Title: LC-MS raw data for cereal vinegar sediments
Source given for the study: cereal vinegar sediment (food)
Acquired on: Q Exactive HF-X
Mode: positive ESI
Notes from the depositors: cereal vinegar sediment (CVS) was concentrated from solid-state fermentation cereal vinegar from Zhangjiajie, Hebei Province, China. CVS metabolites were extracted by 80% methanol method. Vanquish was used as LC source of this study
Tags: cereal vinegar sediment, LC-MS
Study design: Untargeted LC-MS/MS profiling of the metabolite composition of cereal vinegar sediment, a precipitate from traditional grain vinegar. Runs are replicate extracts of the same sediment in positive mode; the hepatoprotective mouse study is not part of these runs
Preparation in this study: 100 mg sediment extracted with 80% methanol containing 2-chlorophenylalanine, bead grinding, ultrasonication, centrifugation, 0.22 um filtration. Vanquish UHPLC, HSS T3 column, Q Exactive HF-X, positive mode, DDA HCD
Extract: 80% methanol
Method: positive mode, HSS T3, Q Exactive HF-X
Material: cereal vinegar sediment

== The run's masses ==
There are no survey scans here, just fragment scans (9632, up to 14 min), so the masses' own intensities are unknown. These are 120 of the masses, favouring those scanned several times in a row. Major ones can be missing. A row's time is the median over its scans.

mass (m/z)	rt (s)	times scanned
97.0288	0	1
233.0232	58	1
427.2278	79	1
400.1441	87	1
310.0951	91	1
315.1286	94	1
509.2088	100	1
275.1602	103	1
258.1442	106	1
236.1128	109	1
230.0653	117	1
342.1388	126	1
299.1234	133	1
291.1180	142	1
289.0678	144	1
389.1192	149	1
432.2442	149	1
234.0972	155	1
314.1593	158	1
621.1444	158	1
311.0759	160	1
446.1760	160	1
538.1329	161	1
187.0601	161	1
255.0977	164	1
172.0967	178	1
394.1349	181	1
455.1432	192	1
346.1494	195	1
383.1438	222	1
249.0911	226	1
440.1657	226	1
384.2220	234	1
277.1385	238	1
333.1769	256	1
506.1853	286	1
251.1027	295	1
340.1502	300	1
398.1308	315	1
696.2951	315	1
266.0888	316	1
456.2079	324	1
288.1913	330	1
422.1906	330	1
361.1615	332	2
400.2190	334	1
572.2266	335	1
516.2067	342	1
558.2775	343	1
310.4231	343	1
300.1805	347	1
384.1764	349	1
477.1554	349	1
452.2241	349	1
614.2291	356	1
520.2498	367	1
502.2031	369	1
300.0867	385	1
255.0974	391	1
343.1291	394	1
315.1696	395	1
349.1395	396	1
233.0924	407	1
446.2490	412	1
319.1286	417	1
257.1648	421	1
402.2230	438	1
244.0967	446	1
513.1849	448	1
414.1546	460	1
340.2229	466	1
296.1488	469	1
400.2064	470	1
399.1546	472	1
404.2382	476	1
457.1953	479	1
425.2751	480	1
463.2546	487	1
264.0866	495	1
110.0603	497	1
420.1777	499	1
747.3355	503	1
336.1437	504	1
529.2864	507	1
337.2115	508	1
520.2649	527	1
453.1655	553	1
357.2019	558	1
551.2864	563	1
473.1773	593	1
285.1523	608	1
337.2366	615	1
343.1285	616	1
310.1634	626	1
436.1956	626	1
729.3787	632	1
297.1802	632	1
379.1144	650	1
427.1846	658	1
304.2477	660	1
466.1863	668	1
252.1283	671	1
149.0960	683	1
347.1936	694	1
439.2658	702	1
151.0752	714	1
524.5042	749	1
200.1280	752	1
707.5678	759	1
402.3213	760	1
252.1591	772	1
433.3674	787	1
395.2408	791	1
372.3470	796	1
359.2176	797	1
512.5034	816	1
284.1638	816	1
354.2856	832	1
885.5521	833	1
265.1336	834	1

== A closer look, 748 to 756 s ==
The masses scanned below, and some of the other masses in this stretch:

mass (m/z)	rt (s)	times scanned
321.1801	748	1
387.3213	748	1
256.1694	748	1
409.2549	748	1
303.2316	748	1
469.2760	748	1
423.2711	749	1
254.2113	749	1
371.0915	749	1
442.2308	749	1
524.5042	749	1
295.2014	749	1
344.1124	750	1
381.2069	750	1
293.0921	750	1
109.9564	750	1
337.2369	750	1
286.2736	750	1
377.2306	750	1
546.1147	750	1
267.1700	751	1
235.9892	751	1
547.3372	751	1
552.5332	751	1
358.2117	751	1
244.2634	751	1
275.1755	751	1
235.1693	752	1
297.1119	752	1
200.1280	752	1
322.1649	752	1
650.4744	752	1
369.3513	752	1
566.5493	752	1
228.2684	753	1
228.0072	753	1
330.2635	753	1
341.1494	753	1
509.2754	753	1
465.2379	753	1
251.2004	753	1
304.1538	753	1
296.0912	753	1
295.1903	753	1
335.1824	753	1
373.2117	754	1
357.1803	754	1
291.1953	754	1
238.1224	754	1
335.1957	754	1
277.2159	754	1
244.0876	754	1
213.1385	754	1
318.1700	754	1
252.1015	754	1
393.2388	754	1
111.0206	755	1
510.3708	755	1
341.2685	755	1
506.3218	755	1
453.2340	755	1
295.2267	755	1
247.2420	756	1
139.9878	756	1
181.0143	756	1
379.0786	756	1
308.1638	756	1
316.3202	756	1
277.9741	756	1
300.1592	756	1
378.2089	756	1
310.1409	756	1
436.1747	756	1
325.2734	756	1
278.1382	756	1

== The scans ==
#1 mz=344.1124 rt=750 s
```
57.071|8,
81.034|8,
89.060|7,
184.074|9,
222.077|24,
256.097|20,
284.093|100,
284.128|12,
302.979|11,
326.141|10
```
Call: Ion formula probably C18H18NO6+. (p = 0.55).
Assigned peaks: 57.071 C4H9+ | 81.034 C5H5O+ | 89.060 C4H9O2+ | 222.077 C11H12NO4+ (C7H6O2 lost) | 256.097 C15H14NO3+ (C3H4O3 lost) | 284.093 C16H14NO4+ (C2H4O2 lost)

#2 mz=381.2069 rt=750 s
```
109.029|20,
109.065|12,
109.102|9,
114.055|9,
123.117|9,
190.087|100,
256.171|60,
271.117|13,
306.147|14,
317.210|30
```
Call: By mass alone: 123.117 C9H15+, 114.055 C5H8NO2+, 109.102 C8H13+, 109.065 C7H9O+, 109.029 C6H5O2+. No confident formula. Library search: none.

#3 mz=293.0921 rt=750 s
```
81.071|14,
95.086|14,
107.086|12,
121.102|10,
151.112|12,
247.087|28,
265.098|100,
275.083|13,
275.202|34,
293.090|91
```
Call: Likely formula C17H12N2O3 ([M+H]+, ion C17H13N2O3+). (p = 0.85).
Assigned peaks: 247.087 C16H11N2O+ (CH2O2 lost) | 265.098 C16H13N2O2+ (CO lost) | 275.083 C17H11N2O2+ (H2O lost)

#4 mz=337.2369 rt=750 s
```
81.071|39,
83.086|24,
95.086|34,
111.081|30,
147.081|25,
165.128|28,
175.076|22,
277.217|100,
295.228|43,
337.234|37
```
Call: Ion formula C20H33O4+; adduct and structure open. (p = 1.00).
Assigned peaks: 81.071 C6H9+ | 83.086 C6H11+ | 95.086 C7H11+ | 111.081 C7H11O+ | 147.081 C10H11O+ (C10H22O3 lost) | 165.128 C11H17O+ (C9H16O3 lost) | 175.076 C11H11O2+ | 277.217 C18H29O2+ (C2H4O2 lost) | 295.228 C18H31O3+ (C2H2O lost)

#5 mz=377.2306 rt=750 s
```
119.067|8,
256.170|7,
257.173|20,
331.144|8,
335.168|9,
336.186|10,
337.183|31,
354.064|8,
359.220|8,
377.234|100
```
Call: No confident formula. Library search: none.

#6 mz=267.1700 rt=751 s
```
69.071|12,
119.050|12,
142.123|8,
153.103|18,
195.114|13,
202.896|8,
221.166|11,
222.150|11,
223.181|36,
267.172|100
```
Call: Ion formula C14H23N2O3+; adduct and structure open. (p = 0.93).
Assigned peaks: 69.071 C5H9+ (C9H14N2O3 lost) | 119.050 C8H7O+ (C6H16N2O2 lost) | 142.123 C8H16NO+ (C6H7NO2 lost) | 153.103 C8H13N2O+ (C6H10O2 lost) | 195.114 C10H15N2O2+ (C4H8O lost) | 221.166 C13H21N2O+ (CH2O2 lost) | 222.150 C13H20NO2+ (CH3NO lost) | 223.181 C13H23N2O+ (CO2 lost) | 267.172 C14H23N2O3+ precursor

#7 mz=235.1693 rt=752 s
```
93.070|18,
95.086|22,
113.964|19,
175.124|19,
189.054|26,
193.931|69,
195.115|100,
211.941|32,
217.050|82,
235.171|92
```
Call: By mass alone: 95.086 C7H11+, 93.070 C7H9+. No confident formula. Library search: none.

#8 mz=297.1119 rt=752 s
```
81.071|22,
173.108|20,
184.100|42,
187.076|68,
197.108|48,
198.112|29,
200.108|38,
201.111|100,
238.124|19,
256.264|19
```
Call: By mass alone: 173.108 C11H13N2+, 81.071 C6H9+. No confident formula. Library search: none.

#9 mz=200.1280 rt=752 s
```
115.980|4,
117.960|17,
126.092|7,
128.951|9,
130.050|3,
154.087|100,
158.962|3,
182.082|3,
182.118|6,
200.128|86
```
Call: Likely formula C10H17NO3 ([M+H]+, ion C10H18NO3+). (p = 0.84).
Assigned peaks: 126.092 C7H12NO+ (C3H6O2 lost) | 154.087 C8H12NO2+ (C2H6O lost) | 182.118 C10H16NO2+ (H2O lost) | 200.128 C10H18NO3+ precursor

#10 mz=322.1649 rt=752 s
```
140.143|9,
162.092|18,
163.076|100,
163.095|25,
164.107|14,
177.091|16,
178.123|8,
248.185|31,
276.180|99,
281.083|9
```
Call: By mass alone: 164.107 C10H14NO+, 140.143 C9H18N+. No confident formula. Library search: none.

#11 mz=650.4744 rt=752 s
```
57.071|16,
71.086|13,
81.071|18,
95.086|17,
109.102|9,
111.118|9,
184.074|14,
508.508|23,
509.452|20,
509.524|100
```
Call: Ion formula C34H69NO8P+; adduct and structure open.

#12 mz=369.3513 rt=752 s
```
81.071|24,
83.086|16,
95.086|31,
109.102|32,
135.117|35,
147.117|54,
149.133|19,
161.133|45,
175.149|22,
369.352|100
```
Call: Ion formula C27H45+; adduct and structure open. (p = 1.00). Class: Steroids and steroid derivatives.
Assigned peaks: 81.071 C6H9+ | 83.086 C6H11+ | 95.086 C7H11+ | 109.102 C8H13+ | 135.117 C10H15+ | 147.117 C11H15+ | 149.133 C11H17+ | 161.133 C12H17+ | 175.149 C13H19+ (C14H26 lost) | 369.352 C27H45+ precursor

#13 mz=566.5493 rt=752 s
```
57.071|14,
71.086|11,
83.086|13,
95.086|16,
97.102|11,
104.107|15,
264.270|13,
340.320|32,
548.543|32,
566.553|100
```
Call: Ion formula probably C36H72NO3+. (p = 0.82).
Assigned peaks: 57.071 C4H9+ | 71.086 C5H11+ | 83.086 C6H11+ | 95.086 C7H11+ | 97.102 C7H13+ | 104.107 C5H14NO+ | 264.270 C18H34N+ | 548.543 C36H70NO2+ (H2O lost) | 566.553 C36H72NO3+ precursor

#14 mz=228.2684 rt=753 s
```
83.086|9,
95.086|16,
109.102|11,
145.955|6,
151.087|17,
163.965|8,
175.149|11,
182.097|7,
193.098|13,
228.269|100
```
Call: Ion formula probably C15H34N+. This scan alone may not settle the call.

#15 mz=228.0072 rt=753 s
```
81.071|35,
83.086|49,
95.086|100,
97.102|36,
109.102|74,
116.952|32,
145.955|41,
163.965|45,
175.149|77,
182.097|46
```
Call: No confident formula. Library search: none.

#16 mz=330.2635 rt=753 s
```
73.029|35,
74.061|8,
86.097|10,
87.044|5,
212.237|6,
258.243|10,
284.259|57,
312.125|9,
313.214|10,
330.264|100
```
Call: Likely formula C18H35NO4 ([M+H]+, ion C18H36NO4+). (p = 0.83). Class: Carboxylic acids and derivatives.
Assigned peaks: 73.029 C3H5O2+ | 74.061 C3H8NO+ | 86.097 C5H12N+ | 87.044 C4H7O2+ | 258.243 C15H32NO2+ (C3H4O2 lost) | 284.259 C17H34NO2+ (CH2O2 lost) | 330.264 C18H36NO4+ precursor

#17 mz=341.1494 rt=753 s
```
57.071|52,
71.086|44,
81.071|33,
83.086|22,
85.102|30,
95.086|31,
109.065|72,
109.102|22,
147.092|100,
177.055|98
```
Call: Candidate ion formulas, none certain: C19H21N2O4+, score 0.64. Top candidate: [M+H]+ of C19H20N2O4. Assuming C19H21N2O4+: assigned ions: 177.055 C10H9O3+, 147.092 C9H11N2+, 109.102 C8H13+, 109.065 C7H9O+, 95.086 C7H11+, 85.102 C6H13+, 83.086 C6H11+, 81.071 C6H9+, 71.086 C5H11+, 57.071 C4H9+. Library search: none.

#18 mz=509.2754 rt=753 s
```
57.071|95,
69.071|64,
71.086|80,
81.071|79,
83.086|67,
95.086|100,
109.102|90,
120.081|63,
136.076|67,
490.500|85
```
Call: By mass alone: 136.076 C8H10NO+, 120.081 C8H10N+, 109.102 C8H13+, 95.086 C7H11+, 83.086 C6H11+, 81.071 C6H9+, 71.086 C5H11+, 69.071 C5H9+. Often a marker: 136.076 (tyrosine immonium), 120.081 (phenylalanine immonium); isomers are possible. No confident formula. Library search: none.

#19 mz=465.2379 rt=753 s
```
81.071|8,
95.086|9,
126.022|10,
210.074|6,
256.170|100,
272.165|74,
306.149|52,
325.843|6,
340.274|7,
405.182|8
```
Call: By mass alone: 95.086 C7H11+, 81.071 C6H9+. No confident formula. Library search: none.

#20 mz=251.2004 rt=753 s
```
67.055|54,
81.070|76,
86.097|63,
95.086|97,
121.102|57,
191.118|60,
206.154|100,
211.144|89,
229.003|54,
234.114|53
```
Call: By mass alone: 121.102 C9H13+, 95.086 C7H11+, 86.097 C5H12N+, 81.070 C6H9+, 67.055 C5H7+. Often a marker: 86.097 (leucine or isoleucine immonium); isomers are possible. No confident formula. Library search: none.

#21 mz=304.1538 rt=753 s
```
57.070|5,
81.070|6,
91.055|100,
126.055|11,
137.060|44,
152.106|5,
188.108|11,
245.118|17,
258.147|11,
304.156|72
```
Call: Ion formula C17H22NO4+; adduct and structure open. (p = 1.00).
Assigned peaks: 57.070 C4H9+ | 81.070 C6H9+ | 91.055 C7H7+ | 126.055 C6H8NO2+ (C11H14O2 lost) | 137.060 C8H9O2+ (C9H13NO2 lost) | 188.108 C12H14NO+ (C5H8O3 lost) | 245.118 C15H17O3+ (C2H5NO lost) | 304.156 C17H22NO4+ precursor

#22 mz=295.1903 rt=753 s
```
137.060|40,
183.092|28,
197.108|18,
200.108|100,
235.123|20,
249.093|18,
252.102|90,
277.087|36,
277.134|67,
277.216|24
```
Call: Likely formula C17H26O4 ([M+H]+, ion C17H27O4+).

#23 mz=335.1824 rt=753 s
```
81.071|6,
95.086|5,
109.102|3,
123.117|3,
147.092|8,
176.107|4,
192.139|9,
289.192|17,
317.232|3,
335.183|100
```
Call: Ion formula probably C17H28NaO5+. This spectrum alone may not be enough to confirm it.

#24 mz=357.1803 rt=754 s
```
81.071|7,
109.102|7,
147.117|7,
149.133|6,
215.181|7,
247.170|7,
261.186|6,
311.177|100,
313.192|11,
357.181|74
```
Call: Ion formula probably C20H25N2O4+. (p = 0.52).
Assigned peaks: 81.071 C6H9+ | 109.102 C8H13+ | 147.117 C11H15+ | 149.133 C11H17+ | 215.181 C16H23+ (C4H2N2O4 lost) | 247.170 C16H23O2+ (C4H2N2O2 lost) | 261.186 C17H25O2+ (C3N2O2 lost) | 311.177 C19H23N2O2+ (CH2O2 lost) | 313.192 C19H25N2O2+ (CO2 lost) | 357.181 C20H25N2O4+ precursor

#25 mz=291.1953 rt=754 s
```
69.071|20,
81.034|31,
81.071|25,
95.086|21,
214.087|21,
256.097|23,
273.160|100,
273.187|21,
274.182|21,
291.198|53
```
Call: Ion formula C18H27O3+; adduct and structure open. This scan alone may not settle the call.

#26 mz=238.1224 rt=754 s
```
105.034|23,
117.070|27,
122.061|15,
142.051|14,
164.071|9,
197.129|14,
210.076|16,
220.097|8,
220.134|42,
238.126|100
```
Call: By mass alone: 122.061 C7H8NO+, 117.070 C9H9+. No confident formula. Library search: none.

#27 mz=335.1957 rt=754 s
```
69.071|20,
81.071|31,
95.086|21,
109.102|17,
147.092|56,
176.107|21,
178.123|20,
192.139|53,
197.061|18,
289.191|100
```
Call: Ion formula probably C18H27N2O4+. (p = 0.56).
Assigned peaks: 69.071 C5H9+ | 81.071 C6H9+ | 95.086 C7H11+ | 109.102 C8H13+ | 147.092 C9H11N2+ (C9H16O4 lost) | 178.123 C11H16NO+ (C7H11NO3 lost) | 192.139 C12H18NO+ (C6H9NO3 lost)

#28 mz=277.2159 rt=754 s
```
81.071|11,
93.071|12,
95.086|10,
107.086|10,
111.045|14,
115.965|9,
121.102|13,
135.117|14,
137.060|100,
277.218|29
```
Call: Ion formula C18H29O2+; adduct and structure open. (p = 1.00). Class: Fatty Acyls.
Assigned peaks: 81.071 C6H9+ (C12H20O2 lost) | 93.071 C7H9+ (C11H20O2 lost) | 95.086 C7H11+ (C11H18O2 lost) | 107.086 C8H11+ (C10H18O2 lost) | 111.045 C6H7O2+ (C12H22 lost) | 121.102 C9H13+ (C9H16O2 lost) | 135.117 C10H15+ (C8H14O2 lost) | 137.060 C8H9O2+ (C10H20 lost) | 277.218 C18H29O2+ precursor

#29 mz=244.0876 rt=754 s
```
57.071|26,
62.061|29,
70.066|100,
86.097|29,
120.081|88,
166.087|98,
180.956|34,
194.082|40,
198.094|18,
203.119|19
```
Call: By mass alone: 86.097 C5H12N+. Often a marker: 86.097 (leucine or isoleucine immonium); isomers are possible. No confident formula. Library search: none.

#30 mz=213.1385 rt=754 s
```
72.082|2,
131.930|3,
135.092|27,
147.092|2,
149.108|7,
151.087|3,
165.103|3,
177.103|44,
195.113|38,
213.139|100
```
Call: Precursor loses C6H6 to 135.092. By mass alone: 149.108 C9H13N2+, 135.092 C8H11N2+. No confident formula. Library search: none.

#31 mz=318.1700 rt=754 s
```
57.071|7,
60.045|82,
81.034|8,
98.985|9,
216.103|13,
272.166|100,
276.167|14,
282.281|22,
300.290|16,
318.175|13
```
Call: Ion formula C18H24NO4+; adduct and structure open. (p = 0.98).
Assigned peaks: 57.071 C4H9+ | 60.045 C2H6NO+ | 81.034 C5H5O+ | 216.103 C13H14NO2+ (C5H10O2 lost) | 272.166 C17H22NO2+ (CH2O2 lost) | 318.175 C18H24NO4+ precursor

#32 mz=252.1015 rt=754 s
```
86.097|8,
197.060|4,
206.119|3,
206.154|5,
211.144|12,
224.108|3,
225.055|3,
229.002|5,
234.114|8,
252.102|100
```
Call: Precursor loses CO to 224.108. By mass alone: 86.097 C5H12N+. Often a marker: 86.097 (leucine or isoleucine immonium); isomers are possible. No confident formula. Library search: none.

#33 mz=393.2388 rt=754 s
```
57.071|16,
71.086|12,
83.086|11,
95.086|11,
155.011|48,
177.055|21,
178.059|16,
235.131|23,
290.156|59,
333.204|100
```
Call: Ion formula probably C19H38O6P+. This scan alone may not settle the call.

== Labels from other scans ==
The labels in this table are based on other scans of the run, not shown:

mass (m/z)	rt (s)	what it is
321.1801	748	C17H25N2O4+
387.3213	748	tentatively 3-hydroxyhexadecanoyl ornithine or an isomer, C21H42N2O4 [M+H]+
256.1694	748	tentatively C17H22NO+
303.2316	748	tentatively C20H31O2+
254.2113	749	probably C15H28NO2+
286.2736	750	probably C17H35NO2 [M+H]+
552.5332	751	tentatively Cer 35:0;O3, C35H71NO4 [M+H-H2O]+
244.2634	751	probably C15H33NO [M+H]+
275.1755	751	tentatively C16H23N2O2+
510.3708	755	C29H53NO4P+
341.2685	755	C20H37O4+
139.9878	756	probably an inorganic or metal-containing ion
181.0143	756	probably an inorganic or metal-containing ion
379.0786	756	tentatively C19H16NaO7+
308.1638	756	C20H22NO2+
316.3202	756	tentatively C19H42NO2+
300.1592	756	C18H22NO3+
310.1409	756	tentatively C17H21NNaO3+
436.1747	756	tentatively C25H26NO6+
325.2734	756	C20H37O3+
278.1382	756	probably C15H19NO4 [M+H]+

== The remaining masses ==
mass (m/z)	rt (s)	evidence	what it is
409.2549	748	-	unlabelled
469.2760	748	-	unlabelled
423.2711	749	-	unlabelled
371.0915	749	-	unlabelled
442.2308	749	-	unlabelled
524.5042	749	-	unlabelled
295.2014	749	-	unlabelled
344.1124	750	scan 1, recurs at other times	tentatively C18H18NO6+ (perhaps background, or a peak's tail)
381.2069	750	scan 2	unlabelled
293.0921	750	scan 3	probably C17H12N2O3 [M+H]+
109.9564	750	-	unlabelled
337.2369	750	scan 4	C20H33O4+
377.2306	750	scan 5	unlabelled
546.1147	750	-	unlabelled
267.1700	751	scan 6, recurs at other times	C14H23N2O3+ (perhaps background, or a peak's tail)
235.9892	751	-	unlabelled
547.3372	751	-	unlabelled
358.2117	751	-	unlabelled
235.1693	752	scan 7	unlabelled
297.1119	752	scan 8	unlabelled
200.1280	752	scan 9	probably C10H17NO3 [M+H]+
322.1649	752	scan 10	unlabelled
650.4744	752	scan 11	probably C34H69NO8P+
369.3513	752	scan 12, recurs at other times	C27H45+ (perhaps background, or a peak's tail)
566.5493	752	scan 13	tentatively C36H72NO3+
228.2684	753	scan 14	tentatively C15H34N+
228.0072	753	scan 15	unlabelled
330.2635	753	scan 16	probably C18H35NO4 [M+H]+
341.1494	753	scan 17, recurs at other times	unlabelled (perhaps background, or a peak's tail)
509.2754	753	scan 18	unlabelled
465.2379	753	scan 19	unlabelled
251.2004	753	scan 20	unlabelled
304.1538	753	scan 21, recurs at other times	C17H22NO4+ (perhaps background, or a peak's tail)
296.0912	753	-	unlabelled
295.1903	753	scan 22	probably C17H26O4 [M+H]+
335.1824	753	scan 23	tentatively C17H28NaO5+
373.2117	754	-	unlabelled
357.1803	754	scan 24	tentatively C20H25N2O4+
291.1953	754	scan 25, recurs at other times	probably C18H27O3+ (perhaps background, or a peak's tail)
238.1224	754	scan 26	unlabelled
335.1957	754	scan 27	tentatively C18H27N2O4+
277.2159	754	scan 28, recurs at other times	C18H29O2+ (perhaps background, or a peak's tail)
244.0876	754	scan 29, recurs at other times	unlabelled (perhaps background, or a peak's tail)
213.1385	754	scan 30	unlabelled
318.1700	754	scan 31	C18H24NO4+
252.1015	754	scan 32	unlabelled
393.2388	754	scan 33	tentatively C19H38O6P+
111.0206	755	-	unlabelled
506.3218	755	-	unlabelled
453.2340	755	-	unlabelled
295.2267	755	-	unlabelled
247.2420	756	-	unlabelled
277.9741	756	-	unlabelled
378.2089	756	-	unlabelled